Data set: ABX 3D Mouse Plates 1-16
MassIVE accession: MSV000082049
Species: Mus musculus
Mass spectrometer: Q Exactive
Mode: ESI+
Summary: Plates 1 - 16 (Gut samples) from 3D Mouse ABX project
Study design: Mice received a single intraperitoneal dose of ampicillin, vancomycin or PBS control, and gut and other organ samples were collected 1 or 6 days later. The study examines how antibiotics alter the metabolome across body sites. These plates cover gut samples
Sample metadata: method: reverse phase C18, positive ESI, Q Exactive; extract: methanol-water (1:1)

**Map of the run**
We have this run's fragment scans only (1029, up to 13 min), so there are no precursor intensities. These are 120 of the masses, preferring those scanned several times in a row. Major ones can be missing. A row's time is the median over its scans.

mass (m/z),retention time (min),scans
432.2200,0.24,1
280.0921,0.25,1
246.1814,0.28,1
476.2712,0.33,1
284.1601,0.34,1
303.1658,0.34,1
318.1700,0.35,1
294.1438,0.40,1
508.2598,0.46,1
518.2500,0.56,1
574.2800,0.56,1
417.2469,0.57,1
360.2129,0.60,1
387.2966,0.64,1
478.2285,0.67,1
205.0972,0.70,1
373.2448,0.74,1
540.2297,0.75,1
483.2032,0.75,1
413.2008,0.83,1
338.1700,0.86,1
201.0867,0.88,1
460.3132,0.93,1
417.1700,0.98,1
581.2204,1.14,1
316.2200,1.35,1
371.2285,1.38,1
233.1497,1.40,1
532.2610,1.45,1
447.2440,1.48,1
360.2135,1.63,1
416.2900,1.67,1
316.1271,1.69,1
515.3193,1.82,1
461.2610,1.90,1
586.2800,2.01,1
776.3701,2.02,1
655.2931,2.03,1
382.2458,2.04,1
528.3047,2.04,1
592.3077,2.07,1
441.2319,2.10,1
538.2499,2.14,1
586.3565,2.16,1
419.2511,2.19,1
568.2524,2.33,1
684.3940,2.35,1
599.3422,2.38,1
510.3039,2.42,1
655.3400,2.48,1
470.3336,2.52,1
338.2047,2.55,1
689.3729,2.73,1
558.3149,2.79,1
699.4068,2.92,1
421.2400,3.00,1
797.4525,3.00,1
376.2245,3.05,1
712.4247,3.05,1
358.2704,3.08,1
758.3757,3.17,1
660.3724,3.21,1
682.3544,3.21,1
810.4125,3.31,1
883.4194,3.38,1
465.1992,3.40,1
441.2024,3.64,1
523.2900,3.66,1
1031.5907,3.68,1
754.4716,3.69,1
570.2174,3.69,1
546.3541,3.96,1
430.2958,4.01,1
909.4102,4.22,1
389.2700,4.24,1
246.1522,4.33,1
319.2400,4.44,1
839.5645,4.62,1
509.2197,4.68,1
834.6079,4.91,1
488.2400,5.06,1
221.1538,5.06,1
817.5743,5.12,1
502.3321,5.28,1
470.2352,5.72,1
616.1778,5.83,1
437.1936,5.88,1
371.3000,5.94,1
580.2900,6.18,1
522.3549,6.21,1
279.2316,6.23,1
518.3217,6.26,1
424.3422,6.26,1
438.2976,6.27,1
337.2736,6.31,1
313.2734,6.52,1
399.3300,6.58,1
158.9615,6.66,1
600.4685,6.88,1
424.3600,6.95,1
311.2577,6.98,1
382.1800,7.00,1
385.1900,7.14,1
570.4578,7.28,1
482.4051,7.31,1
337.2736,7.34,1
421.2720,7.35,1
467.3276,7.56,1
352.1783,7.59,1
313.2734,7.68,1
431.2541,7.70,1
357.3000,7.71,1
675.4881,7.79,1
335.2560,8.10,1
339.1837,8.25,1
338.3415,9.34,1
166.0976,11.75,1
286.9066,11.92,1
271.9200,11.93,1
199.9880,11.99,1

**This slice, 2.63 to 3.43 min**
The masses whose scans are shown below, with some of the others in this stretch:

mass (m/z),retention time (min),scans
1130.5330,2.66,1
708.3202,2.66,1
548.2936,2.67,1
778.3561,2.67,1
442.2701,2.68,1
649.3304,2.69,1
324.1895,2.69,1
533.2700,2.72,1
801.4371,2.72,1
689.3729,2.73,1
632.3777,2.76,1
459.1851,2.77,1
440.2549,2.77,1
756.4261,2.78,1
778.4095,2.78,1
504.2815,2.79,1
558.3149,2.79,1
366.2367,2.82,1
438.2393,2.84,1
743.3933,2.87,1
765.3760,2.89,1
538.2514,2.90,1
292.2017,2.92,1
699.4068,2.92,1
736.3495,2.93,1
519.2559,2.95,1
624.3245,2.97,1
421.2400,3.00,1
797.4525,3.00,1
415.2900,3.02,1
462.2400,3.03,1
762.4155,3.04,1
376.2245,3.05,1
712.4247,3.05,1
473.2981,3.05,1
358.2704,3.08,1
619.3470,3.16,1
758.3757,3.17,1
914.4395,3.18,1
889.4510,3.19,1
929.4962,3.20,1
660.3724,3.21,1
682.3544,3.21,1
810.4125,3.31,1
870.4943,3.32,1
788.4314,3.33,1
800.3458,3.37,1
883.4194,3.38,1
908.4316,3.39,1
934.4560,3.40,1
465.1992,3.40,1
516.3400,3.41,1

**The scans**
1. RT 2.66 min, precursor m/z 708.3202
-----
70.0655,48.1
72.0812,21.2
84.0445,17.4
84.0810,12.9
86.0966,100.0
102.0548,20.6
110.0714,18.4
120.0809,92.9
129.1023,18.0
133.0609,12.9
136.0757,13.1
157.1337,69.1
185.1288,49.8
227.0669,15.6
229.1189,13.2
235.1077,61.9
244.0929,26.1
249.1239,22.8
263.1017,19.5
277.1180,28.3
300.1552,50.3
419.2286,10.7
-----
C31H46N7O12+; most likely C31H45N7O12 as [M+H]+. No structure assigned. (p = 0.98).
Peaks:
  m/z 300.1552 C13H22N3O5+
  m/z 277.1180 C14H17N2O4+
  m/z 263.1017 C11H13N5O3+•
  m/z 249.1239 C13H17N2O3+
  m/z 244.0929 C9H14N3O5+
  m/z 235.1077 C12H15N2O3+
  m/z 229.1189 C10H17N2O4+
  m/z 185.1288 C9H17N2O2+
  m/z 157.1337 C8H17N2O+
  m/z 136.0757 C8H10NO+
  m/z 133.0609 C4H9N2O3+
  m/z 120.0809 C8H10N+
  m/z 110.0714 C5H8N3+
  m/z 102.0548 C4H8NO2+
  m/z 86.0966 C5H12N+
  m/z 84.0810 C5H10N+
  m/z 84.0445 C4H6NO+
  m/z 72.0812 C4H10N+
  m/z 70.0655 C4H8N+

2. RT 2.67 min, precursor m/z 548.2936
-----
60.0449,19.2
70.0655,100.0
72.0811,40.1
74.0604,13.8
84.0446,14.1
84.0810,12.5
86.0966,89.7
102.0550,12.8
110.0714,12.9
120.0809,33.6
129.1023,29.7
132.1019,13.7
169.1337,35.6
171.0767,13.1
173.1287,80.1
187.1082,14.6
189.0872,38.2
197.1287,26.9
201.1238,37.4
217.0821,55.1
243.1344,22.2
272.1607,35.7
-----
C23H42N5O10+; most likely C23H41N5O10 as [M+H]+. No structure assigned. (p = 0.91).
Peaks:
  m/z 272.1607 C12H22N3O4+
  m/z 243.1344 C11H19N2O4+
  m/z 217.0821 C8H13N2O5+
  m/z 201.1238 C9H17N2O3+
  m/z 197.1287 C10H17N2O2+
  m/z 189.0872 C7H13N2O4+
  m/z 187.1082 C8H15N2O3+
  m/z 173.1287 C8H17N2O2+
  m/z 171.0767 C7H11N2O3+
  m/z 169.1337 C9H17N2O+
  m/z 132.1019 C6H14NO2+
  m/z 120.0809 C8H10N+
  m/z 110.0714 C5H8N3+
  m/z 102.0550 C4H8NO2+
  m/z 86.0966 C5H12N+
  m/z 84.0810 C5H10N+
  m/z 84.0446 C4H6NO+
  m/z 74.0604 C3H8NO+
  m/z 72.0811 C4H10N+
  m/z 70.0655 C4H8N+
  m/z 60.0449 C2H6NO+

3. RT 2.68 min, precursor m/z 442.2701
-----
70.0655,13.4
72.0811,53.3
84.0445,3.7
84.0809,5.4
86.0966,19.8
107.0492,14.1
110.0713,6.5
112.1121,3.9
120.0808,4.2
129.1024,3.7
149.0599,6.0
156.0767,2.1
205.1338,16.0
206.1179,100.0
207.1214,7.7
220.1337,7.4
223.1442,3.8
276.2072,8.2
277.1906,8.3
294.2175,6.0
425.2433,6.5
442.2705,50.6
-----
C25H36N3O4+; most likely C25H35N3O4 as [M+H]+. No structure assigned. (p = 0.95). Class: Phenols.
Structure candidates for C25H35N3O4 [M+H]+, most likely first:
  NCCCCN(CCCNC(=O)CCc1ccc(O)cc1)C(=O)CCc1ccc(O)cc1 (in silico), p=0.17
  O=C(CCc1ccc(O)cc1)NCCCCNCCCNC(=O)CCc1ccc(O)cc1 (in silico), p=0.03
  other, p=0.80
Peaks:
  m/z 442.2705 precursor
  m/z 425.2433 C25H33N2O4+
  m/z 294.2175 C16H28N3O2+
  m/z 277.1906 C16H25N2O2+
  m/z 276.2072 C16H26N3O+
  m/z 220.1337 C13H18NO2+
  m/z 206.1179 C12H16NO2+
  m/z 205.1338 C12H17N2O+
  m/z 149.0599 C9H9O2+
  m/z 120.0808 C8H10N+
  m/z 110.0713 C5H8N3+
  m/z 107.0492 C7H7O+
  m/z 86.0966 C5H12N+
  m/z 84.0809 C5H10N+
  m/z 72.0811 C4H10N+
  m/z 70.0655 C4H8N+

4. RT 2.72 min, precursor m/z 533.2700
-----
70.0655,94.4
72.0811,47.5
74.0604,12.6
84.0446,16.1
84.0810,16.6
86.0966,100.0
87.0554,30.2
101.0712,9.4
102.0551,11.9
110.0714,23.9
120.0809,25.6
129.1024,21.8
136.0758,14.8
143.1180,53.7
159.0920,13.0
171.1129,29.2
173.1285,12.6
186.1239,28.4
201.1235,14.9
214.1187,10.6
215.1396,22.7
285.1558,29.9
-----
Small ions: 171.1129 C8H15N2O2+, 159.0920 C10H11N2+, 143.1180 C7H15N2O+, 136.0758 C8H10NO+, 120.0809 C8H10N+, 110.0714 C5H8N3+, 102.0551 C4H8NO2+, 101.0712 C4H9N2O+, 87.0554 C3H7N2O+, 86.0966 C5H12N+, 84.0810 C5H10N+, 84.0446 C4H6NO+, 74.0604 C3H8NO+, 72.0811 C4H10N+, 70.0655 C4H8N+. Often a marker: 120.0809 (phenylalanine immonium), 110.0714 (histidine immonium), 86.0966 (leucine or isoleucine immonium); isomers are possible.

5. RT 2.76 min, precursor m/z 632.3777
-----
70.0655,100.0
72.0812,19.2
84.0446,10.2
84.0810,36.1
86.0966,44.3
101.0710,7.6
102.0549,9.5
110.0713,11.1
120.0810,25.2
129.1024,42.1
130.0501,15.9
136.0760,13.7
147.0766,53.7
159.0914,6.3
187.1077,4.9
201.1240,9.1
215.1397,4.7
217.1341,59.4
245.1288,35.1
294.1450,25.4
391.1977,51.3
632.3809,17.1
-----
C31H50N7O7+; most likely C31H49N7O7 as [M+H]+. No structure assigned. (p = 0.91).
Peaks:
  m/z 632.3809 precursor
  m/z 391.1977 C19H27N4O5+
  m/z 294.1450 C14H20N3O4+
  m/z 245.1288 C14H17N2O2+
  m/z 217.1341 C13H17N2O+
  m/z 215.1397 C10H19N2O3+
  m/z 201.1240 C9H17N2O3+
  m/z 187.1077 C8H15N2O3+
  m/z 159.0914 C10H11N2+
  m/z 147.0766 C5H11N2O3+
  m/z 136.0760 C8H10NO+
  m/z 130.0501 C5H8NO3+
  m/z 120.0810 C8H10N+
  m/z 110.0713 C5H8N3+
  m/z 102.0549 C4H8NO2+
  m/z 101.0710 C4H9N2O+
  m/z 86.0966 C5H12N+
  m/z 84.0810 C5H10N+
  m/z 84.0446 C4H6NO+
  m/z 72.0812 C4H10N+
  m/z 70.0655 C4H8N+

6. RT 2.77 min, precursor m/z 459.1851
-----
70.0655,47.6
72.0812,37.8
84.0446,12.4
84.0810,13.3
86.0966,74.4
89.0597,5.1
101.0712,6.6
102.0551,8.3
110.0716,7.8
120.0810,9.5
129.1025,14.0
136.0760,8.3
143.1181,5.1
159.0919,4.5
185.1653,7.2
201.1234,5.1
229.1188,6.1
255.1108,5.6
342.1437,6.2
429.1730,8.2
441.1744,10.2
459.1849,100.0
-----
Losses from the precursor: H2O to 441.1744. Small ions: 159.0919 C10H11N2+, 143.1181 C7H15N2O+, 136.0760 C8H10NO+, 120.0810 C8H10N+, 110.0716 C5H8N3+, 102.0551 C4H8NO2+, 101.0712 C4H9N2O+, 89.0597 C4H9O2+, 86.0966 C5H12N+, 84.0810 C5H10N+, 84.0446 C4H6NO+, 72.0812 C4H10N+, 70.0655 C4H8N+. Often a marker: 86.0966 (leucine or isoleucine immonium), 84.0810 (lysine or pipecolate immonium), 84.0446 (glutamate or glutamine fragment); isomers are possible.

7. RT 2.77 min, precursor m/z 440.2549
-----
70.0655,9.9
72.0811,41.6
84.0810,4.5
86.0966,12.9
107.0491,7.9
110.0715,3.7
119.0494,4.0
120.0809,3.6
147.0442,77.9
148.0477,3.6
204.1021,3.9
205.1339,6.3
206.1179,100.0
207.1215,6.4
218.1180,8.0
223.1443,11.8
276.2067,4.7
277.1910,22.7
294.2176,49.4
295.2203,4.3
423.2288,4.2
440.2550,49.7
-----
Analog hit: Dicoumaroyl Spermidine | O=C(C=Cc1ccc(O)cc1)NCCCCNCCCNC(=O)C=Cc1ccc(O)cc1 | [M+H]+ | delta +2.0157 | +H2. So [M+H]+ of C25H33N3O4. The formula is firmer than the structure.
Peaks:
  m/z 440.2550 precursor
  m/z 423.2288 C25H31N2O4+
  m/z 294.2176 C16H28N3O2+
  m/z 277.1910 C16H25N2O2+
  m/z 276.2067 C16H26N3O+
  m/z 223.1443 C12H19N2O2+
  m/z 206.1179 C12H16NO2+
  m/z 205.1339 C12H17N2O+
  m/z 204.1021 C12H14NO2+
  m/z 147.0442 C9H7O2+
  m/z 119.0494 C8H7O+
  m/z 72.0811 C4H10N+

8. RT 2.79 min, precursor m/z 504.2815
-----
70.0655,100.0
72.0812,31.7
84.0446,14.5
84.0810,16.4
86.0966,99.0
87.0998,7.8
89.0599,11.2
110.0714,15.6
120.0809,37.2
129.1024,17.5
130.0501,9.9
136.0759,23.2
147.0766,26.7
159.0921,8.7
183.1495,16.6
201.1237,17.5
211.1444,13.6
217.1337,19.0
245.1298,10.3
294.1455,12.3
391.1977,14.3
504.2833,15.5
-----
C25H38N5O6+; most likely C25H37N5O6 as [M+H]+. No structure assigned. (p = 0.98).
Structure candidates for C25H37N5O6 [M+H]+, most likely first:
  CC(C)CC(N)C(=O)N1CCCC1C(=O)NC(Cc1ccccc1)C(=O)NC(CCC(N)=O)C(=O)O (in silico), p=0.17
  CCC(C)C(N)C(=O)N1CCCC1C(=O)NC(Cc1ccccc1)C(=O)NC(CCC(N)=O)C(=O)O (in silico), p=0.04
  other, p=0.79
Peaks:
  m/z 504.2833 precursor
  m/z 391.1977 C19H27N4O5+
  m/z 294.1455 C14H20N3O4+
  m/z 245.1298 C14H17N2O2+
  m/z 217.1337 C13H17N2O+
  m/z 211.1444 C11H19N2O2+
  m/z 201.1237 C9H17N2O3+
  m/z 183.1495 C10H19N2O+
  m/z 159.0921 C10H11N2+
  m/z 147.0766 C5H11N2O3+
  m/z 136.0759 C8H10NO+
  m/z 130.0501 C5H8NO3+
  m/z 120.0809 C8H10N+
  m/z 110.0714 C5H8N3+
  m/z 86.0966 C5H12N+
  m/z 84.0810 C5H10N+
  m/z 84.0446 C4H6NO+
  m/z 72.0812 C4H10N+
  m/z 70.0655 C4H8N+

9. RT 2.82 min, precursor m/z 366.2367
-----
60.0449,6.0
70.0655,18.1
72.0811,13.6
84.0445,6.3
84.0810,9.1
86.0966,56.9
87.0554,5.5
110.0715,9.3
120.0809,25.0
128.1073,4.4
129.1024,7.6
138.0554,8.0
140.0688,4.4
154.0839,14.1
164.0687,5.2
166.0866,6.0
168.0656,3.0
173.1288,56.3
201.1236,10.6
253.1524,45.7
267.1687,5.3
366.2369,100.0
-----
C17H33N3NaO4+; most likely C17H33N3O4 as [M+Na]+. No structure assigned. (p = 0.97).
Peaks:
  m/z 366.2369 precursor
  m/z 267.1687 C12H24N2NaO3+
  m/z 253.1524 C11H22N2NaO3+
  m/z 201.1236 C9H17N2O3+
  m/z 173.1288 C8H17N2O2+
  m/z 168.0656 C8H10NO3+
  m/z 166.0866 C9H12NO2+
  m/z 164.0687 C7H11NNaO2+
  m/z 154.0839 C6H13NNaO2+
  m/z 140.0688 C5H11NNaO2+
  m/z 138.0554 C7H8NO2+
  m/z 128.1073 C7H14NO+
  m/z 120.0809 C8H10N+
  m/z 110.0715 C5H8N3+
  m/z 87.0554 C3H7N2O+
  m/z 86.0966 C5H12N+
  m/z 84.0810 C5H10N+
  m/z 84.0445 C4H6NO+
  m/z 72.0811 C4H10N+
  m/z 70.0655 C4H8N+
  m/z 60.0449 C2H6NO+

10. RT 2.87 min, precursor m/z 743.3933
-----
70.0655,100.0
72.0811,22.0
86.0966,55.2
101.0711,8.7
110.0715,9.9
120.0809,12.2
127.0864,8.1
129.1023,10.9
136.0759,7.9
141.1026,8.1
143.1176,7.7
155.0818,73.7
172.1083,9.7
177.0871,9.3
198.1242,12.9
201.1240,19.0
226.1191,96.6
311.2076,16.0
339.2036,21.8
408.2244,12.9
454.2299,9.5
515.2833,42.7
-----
C32H55N8O12+; most likely C32H54N8O12 as [M+H]+. No structure assigned. (p = 0.95).
Peaks:
  m/z 226.1191 C10H16N3O3+
  m/z 201.1240 C9H17N2O3+
  m/z 198.1242 C9H16N3O2+
  m/z 177.0871 C6H13N2O4+
  m/z 172.1083 C7H14N3O2+
  m/z 155.0818 C7H11N2O2+
  m/z 143.1176 C7H15N2O+
  m/z 141.1026 C7H13N2O+
  m/z 136.0759 C8H10NO+
  m/z 127.0864 C6H11N2O+
  m/z 120.0809 C8H10N+
  m/z 110.0715 C5H8N3+
  m/z 101.0711 C4H9N2O+
  m/z 86.0966 C5H12N+
  m/z 72.0811 C4H10N+
  m/z 70.0655 C4H8N+

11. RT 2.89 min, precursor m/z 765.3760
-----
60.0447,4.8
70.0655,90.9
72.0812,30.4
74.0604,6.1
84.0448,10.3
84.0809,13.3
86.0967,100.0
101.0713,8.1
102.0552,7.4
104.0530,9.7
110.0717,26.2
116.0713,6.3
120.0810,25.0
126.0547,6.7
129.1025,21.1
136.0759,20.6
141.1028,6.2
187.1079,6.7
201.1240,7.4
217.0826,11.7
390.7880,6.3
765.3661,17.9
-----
Comes out with scan 10, and together they fit one molecule, C32H54N8O12, as [M+H]+ there and [M+Na]+ here. That would make the ion C32H54N8NaO12+.
Peaks:
  m/z 201.1240 C9H17N2O3+
  m/z 187.1079 C8H15N2O3+
  m/z 141.1028 C7H13N2O+
  m/z 136.0759 C8H10NO+
  m/z 126.0547 C6H8NO2+
  m/z 120.0810 C8H10N+
  m/z 116.0713 C5H10NO2+
  m/z 110.0717 C5H8N3+
  m/z 102.0552 C4H8NO2+
  m/z 101.0713 C4H9N2O+
  m/z 86.0967 C5H12N+
  m/z 84.0809 C5H10N+
  m/z 84.0448 C4H6NO+
  m/z 74.0604 C3H8NO+
  m/z 72.0812 C4H10N+
  m/z 70.0655 C4H8N+
  m/z 60.0447 C2H6NO+

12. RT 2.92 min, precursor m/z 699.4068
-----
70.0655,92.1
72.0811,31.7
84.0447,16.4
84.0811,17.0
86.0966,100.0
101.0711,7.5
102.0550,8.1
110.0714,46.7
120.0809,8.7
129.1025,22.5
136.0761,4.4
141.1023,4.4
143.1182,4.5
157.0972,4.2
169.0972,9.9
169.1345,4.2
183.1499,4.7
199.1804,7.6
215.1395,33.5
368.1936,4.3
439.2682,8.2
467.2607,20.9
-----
Small ions: 120.0809 C8H10N+, 110.0714 C5H8N3+, 102.0550 C4H8NO2+, 101.0711 C4H9N2O+, 86.0966 C5H12N+, 84.0811 C5H10N+, 84.0447 C4H6NO+, 72.0811 C4H10N+, 70.0655 C4H8N+. Often a marker: 110.0714 (histidine immonium), 86.0966 (leucine or isoleucine immonium), 84.0811 (lysine or pipecolate immonium); isomers are possible. Candidate ion formulas, none certain: C42H53F2N4O3+ 0.31.

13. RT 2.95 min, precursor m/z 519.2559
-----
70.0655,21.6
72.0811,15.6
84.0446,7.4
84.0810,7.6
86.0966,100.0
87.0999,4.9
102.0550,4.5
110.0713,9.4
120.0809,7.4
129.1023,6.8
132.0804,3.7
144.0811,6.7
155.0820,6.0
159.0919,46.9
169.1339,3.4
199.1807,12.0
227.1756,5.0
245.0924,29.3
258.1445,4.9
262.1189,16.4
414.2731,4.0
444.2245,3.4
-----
C24H35N6O7+; most likely C24H34N6O7 as [M+H]+. No structure assigned. (p = 0.97).
Structure candidates for C24H34N6O7 [M+H]+, most likely first:
  CC(C)CC(NC(=O)C(CO)NC(=O)CN)C(=O)NC(Cc1c[nH]c2ccccc12)C(=O)NCC(=O)O (in silico), p=0.17
  other, p=0.83
Peaks:
  m/z 262.1189 C13H16N3O3+
  m/z 258.1445 C11H20N3O4+
  m/z 245.0924 C13H13N2O3+
  m/z 227.1756 C12H23N2O2+
  m/z 199.1807 C11H23N2O+
  m/z 159.0919 C10H11N2+
  m/z 155.0820 C7H11N2O2+
  m/z 144.0811 C10H10N+
  m/z 120.0809 C8H10N+
  m/z 110.0713 C5H8N3+
  m/z 102.0550 C4H8NO2+
  m/z 86.0966 C5H12N+
  m/z 84.0810 C5H10N+
  m/z 84.0446 C4H6NO+
  m/z 72.0811 C4H10N+
  m/z 70.0655 C4H8N+

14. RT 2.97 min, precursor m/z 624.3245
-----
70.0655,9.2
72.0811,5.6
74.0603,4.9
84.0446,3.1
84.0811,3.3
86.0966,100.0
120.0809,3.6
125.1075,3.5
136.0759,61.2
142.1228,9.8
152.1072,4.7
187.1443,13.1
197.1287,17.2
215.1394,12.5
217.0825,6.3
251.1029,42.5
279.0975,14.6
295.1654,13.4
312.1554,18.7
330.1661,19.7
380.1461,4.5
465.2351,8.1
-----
C29H46N5O10+; most likely C29H45N5O10 as [M+H]+. No structure assigned. (p = 0.94).
Peaks:
  m/z 465.2351 C22H33N4O7+
  m/z 380.1461 C17H22N3O7+
  m/z 330.1661 C14H24N3O6+
  m/z 312.1554 C14H22N3O5+
  m/z 295.1654 C15H23N2O4+
  m/z 279.0975 C13H15N2O5+
  m/z 251.1029 C12H15N2O4+
  m/z 217.0825 C8H13N2O5+
  m/z 215.1394 C10H19N2O3+
  m/z 197.1287 C10H17N2O2+
  m/z 187.1443 C9H19N2O2+
  m/z 152.1072 C9H14NO+
  m/z 142.1228 C8H16NO+
  m/z 136.0759 C8H10NO+
  m/z 86.0966 C5H12N+
  m/z 74.0603 C3H8NO+
  m/z 72.0811 C4H10N+
  m/z 70.0655 C4H8N+

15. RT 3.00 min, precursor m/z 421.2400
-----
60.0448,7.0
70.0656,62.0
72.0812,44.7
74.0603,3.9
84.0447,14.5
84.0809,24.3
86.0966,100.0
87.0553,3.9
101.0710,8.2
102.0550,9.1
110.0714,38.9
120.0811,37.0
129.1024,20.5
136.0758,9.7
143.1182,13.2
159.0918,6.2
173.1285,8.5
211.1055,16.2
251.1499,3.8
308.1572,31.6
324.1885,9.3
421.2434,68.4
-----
C19H34N4NaO5+; most likely C19H34N4O5 as [M+Na]+. No structure assigned. (p = 0.93).
Structure candidates for C19H34N4O5 [M+Na]+, most likely first:
  Ile-Gly-Leu-Pro, CCC(C)C(N)C(=O)NCC(=O)NC(CC(C)C)C(=O)N1CCCC1C(=O)O, p=0.07
  CCC(C)C(N)C(=O)NCC(=O)NC(C(=O)N1CCCC1C(=O)O)C(C)CC (in silico), p=0.06
  CCC(C)C(NC(=O)CNC(=O)C(N)CC(C)C)C(=O)N1CCCC1C(=O)O (in silico), p=0.03
  other, p=0.84
Peaks:
  m/z 421.2434 precursor
  m/z 324.1885 C14H27N3NaO4+
  m/z 308.1572 C13H23N3NaO4+
  m/z 211.1055 C8H16N2NaO3+
  m/z 173.1285 C8H17N2O2+
  m/z 159.0918 C10H11N2+
  m/z 143.1182 C7H15N2O+
  m/z 136.0758 C8H10NO+
  m/z 120.0811 C8H10N+
  m/z 110.0714 C5H8N3+
  m/z 102.0550 C4H8NO2+
  m/z 101.0710 C4H9N2O+
  m/z 86.0966 C5H12N+
  m/z 84.0809 C5H10N+
  m/z 84.0447 C4H6NO+
  m/z 72.0812 C4H10N+
  m/z 70.0656 C4H8N+
  m/z 60.0448 C2H6NO+

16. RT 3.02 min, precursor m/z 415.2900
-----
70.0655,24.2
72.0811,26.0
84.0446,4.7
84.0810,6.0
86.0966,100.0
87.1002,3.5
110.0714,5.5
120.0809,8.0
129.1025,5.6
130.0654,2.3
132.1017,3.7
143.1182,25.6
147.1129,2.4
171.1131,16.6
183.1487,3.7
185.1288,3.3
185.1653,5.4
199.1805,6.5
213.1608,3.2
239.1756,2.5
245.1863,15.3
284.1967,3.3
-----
C20H39N4O5+; most likely C20H38N4O5 as [M+H]+. No structure assigned. (p = 0.97).
Peaks:
  m/z 245.1863 C12H25N2O3+
  m/z 199.1805 C11H23N2O+
  m/z 185.1653 C10H21N2O+
  m/z 171.1131 C8H15N2O2+
  m/z 143.1182 C7H15N2O+
  m/z 120.0809 C8H10N+
  m/z 110.0714 C5H8N3+
  m/z 86.0966 C5H12N+
  m/z 84.0810 C5H10N+
  m/z 84.0446 C4H6NO+
  m/z 72.0811 C4H10N+
  m/z 70.0655 C4H8N+

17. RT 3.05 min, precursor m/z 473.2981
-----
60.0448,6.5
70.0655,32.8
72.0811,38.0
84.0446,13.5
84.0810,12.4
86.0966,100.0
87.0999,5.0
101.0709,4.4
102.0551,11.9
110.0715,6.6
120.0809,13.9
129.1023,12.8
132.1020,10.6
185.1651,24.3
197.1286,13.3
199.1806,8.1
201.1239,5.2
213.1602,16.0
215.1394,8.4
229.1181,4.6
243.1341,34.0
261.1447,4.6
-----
C22H41N4O7+; most likely C22H40N4O7 as [M+H]+. No structure assigned. (p = 0.98).
Peaks:
  m/z 261.1447 C11H21N2O5+
  m/z 243.1341 C11H19N2O4+
  m/z 229.1181 C10H17N2O4+
  m/z 215.1394 C10H19N2O3+
  m/z 213.1602 C11H21N2O2+
  m/z 201.1239 C9H17N2O3+
  m/z 199.1806 C11H23N2O+
  m/z 197.1286 C10H17N2O2+
  m/z 185.1651 C10H21N2O+
  m/z 132.1020 C6H14NO2+
  m/z 120.0809 C8H10N+
  m/z 110.0715 C5H8N3+
  m/z 102.0551 C4H8NO2+
  m/z 101.0709 C4H9N2O+
  m/z 86.0966 C5H12N+
  m/z 84.0810 C5H10N+
  m/z 84.0446 C4H6NO+
  m/z 72.0811 C4H10N+
  m/z 70.0655 C4H8N+
  m/z 60.0448 C2H6NO+

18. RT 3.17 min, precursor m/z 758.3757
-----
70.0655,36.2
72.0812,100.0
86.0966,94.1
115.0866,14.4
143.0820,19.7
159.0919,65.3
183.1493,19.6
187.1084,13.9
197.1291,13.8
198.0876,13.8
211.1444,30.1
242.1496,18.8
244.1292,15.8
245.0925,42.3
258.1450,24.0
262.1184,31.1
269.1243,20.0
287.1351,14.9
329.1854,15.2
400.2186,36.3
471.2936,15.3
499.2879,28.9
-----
Small ions: 159.0919 C10H11N2+, 143.0820 C6H11N2O2+, 115.0866 C5H11N2O+, 86.0966 C5H12N+, 72.0812 C4H10N+, 70.0655 C4H8N+. Often a marker: 159.0919 (tryptophan immonium), 86.0966 (leucine or isoleucine immonium), 70.0655 (proline immonium); isomers are possible.

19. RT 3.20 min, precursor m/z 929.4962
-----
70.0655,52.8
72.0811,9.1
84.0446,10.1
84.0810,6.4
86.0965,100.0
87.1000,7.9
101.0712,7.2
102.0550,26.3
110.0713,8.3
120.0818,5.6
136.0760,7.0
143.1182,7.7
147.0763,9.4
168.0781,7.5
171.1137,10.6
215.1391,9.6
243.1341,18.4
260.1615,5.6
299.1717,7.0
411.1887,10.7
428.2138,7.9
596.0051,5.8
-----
Small ions: 147.0763 C5H11N2O3+, 143.1182 C7H15N2O+, 136.0760 C8H10NO+, 110.0713 C5H8N3+, 102.0550 C4H8NO2+, 101.0712 C4H9N2O+, 86.0965 C5H12N+, 84.0810 C5H10N+, 84.0446 C4H6NO+, 72.0811 C4H10N+, 70.0655 C4H8N+. Often a marker: 86.0965 (leucine or isoleucine immonium), 70.0655 (proline immonium); isomers are possible.

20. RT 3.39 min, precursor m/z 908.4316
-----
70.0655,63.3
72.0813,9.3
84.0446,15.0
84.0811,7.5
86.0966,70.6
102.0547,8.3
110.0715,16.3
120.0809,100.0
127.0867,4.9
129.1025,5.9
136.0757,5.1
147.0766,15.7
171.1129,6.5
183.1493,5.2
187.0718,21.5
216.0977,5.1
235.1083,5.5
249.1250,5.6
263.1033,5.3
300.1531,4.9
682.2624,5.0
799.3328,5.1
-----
Small ions: 171.1129 C8H15N2O2+, 147.0766 C5H11N2O3+, 136.0757 C8H10NO+, 120.0809 C8H10N+, 110.0715 C5H8N3+, 102.0547 C4H8NO2+, 86.0966 C5H12N+, 84.0811 C5H10N+, 84.0446 C4H6NO+, 72.0813 C4H10N+, 70.0655 C4H8N+. Often a marker: 120.0809 (phenylalanine immonium), 110.0715 (histidine immonium), 86.0966 (leucine or isoleucine immonium); isomers are possible.

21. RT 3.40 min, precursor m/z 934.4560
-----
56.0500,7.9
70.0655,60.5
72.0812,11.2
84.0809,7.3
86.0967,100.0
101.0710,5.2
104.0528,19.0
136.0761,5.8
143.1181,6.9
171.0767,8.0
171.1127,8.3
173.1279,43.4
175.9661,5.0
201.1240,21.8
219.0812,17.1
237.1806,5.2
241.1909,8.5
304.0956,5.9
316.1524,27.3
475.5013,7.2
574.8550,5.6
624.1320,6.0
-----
Small ions: 171.0767 C7H11N2O3+, 143.1181 C7H15N2O+, 136.0761 C8H10NO+, 101.0710 C4H9N2O+, 86.0967 C5H12N+, 84.0809 C5H10N+, 72.0812 C4H10N+, 70.0655 C4H8N+, 56.0500 C3H6N+. Often a marker: 86.0967 (leucine or isoleucine immonium), 70.0655 (proline immonium); isomers are possible.

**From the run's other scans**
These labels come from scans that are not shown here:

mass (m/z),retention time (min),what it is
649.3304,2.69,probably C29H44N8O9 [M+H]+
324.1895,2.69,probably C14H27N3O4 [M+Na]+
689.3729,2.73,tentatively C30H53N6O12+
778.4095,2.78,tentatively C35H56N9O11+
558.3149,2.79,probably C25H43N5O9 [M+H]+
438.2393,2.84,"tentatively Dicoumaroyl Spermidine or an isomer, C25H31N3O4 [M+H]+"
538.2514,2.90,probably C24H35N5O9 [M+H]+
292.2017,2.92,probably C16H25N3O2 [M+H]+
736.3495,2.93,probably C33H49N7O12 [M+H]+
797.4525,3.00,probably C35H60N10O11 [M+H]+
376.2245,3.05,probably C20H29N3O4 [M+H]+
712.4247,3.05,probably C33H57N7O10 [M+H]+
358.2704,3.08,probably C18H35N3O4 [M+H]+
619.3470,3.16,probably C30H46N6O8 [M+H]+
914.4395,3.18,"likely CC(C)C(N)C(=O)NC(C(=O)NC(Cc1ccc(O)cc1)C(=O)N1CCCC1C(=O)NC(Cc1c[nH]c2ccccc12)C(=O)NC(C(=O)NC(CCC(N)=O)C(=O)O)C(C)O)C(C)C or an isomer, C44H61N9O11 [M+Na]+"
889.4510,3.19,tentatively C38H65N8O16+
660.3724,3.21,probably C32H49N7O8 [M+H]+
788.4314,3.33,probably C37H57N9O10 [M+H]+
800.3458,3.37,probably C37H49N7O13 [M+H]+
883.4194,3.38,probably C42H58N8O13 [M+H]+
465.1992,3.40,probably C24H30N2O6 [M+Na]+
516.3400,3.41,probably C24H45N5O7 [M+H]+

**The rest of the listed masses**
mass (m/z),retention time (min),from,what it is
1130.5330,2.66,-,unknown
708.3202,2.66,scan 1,probably C31H45N7O12 [M+H]+
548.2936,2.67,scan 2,probably C23H41N5O10 [M+H]+
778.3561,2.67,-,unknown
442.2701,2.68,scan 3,probably C25H35N3O4 [M+H]+
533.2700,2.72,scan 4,unknown
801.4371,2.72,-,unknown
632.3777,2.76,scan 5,probably C31H49N7O7 [M+H]+
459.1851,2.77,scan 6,unknown
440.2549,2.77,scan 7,probably C25H33N3O4 [M+H]+
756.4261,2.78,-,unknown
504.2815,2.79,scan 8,probably C25H37N5O6 [M+H]+
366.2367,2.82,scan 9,probably C17H33N3O4 [M+Na]+
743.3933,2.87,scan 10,probably C32H54N8O12 [M+H]+
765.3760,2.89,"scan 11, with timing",probably [M+Na]+ of the molecule that gives 743.3933 (C32H54N8O12)
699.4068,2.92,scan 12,unknown
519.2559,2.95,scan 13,probably C24H34N6O7 [M+H]+
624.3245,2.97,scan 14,probably C29H45N5O10 [M+H]+
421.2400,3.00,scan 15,probably C19H34N4O5 [M+Na]+
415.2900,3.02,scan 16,probably C20H38N4O5 [M+H]+
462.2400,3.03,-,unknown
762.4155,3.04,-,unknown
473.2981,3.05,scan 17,probably C22H40N4O7 [M+H]+
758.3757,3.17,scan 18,unknown
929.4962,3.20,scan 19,unknown
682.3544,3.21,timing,probably [M+Na]+ of the molecule that gives 660.3724 (C32H49N7O8)
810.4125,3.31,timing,probably [M+Na]+ of the molecule that gives 788.4314 (C37H57N9O10)
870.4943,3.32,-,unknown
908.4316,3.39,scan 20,unknown
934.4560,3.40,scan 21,unknown

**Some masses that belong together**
- At 2.87 min, 2 masses probably come from one molecule, C32H54N8O12: 743.3933 [M+H]+ and 765.3760 [M+Na]+.
- At 3.21 min, 2 masses probably come from one molecule, C32H49N7O8: 660.3724 [M+H]+ and 682.3544 [M+Na]+.
- At 3.33 min, 2 masses probably come from one molecule, C37H57N9O10: 788.4314 [M+H]+ and 810.4125 [M+Na]+.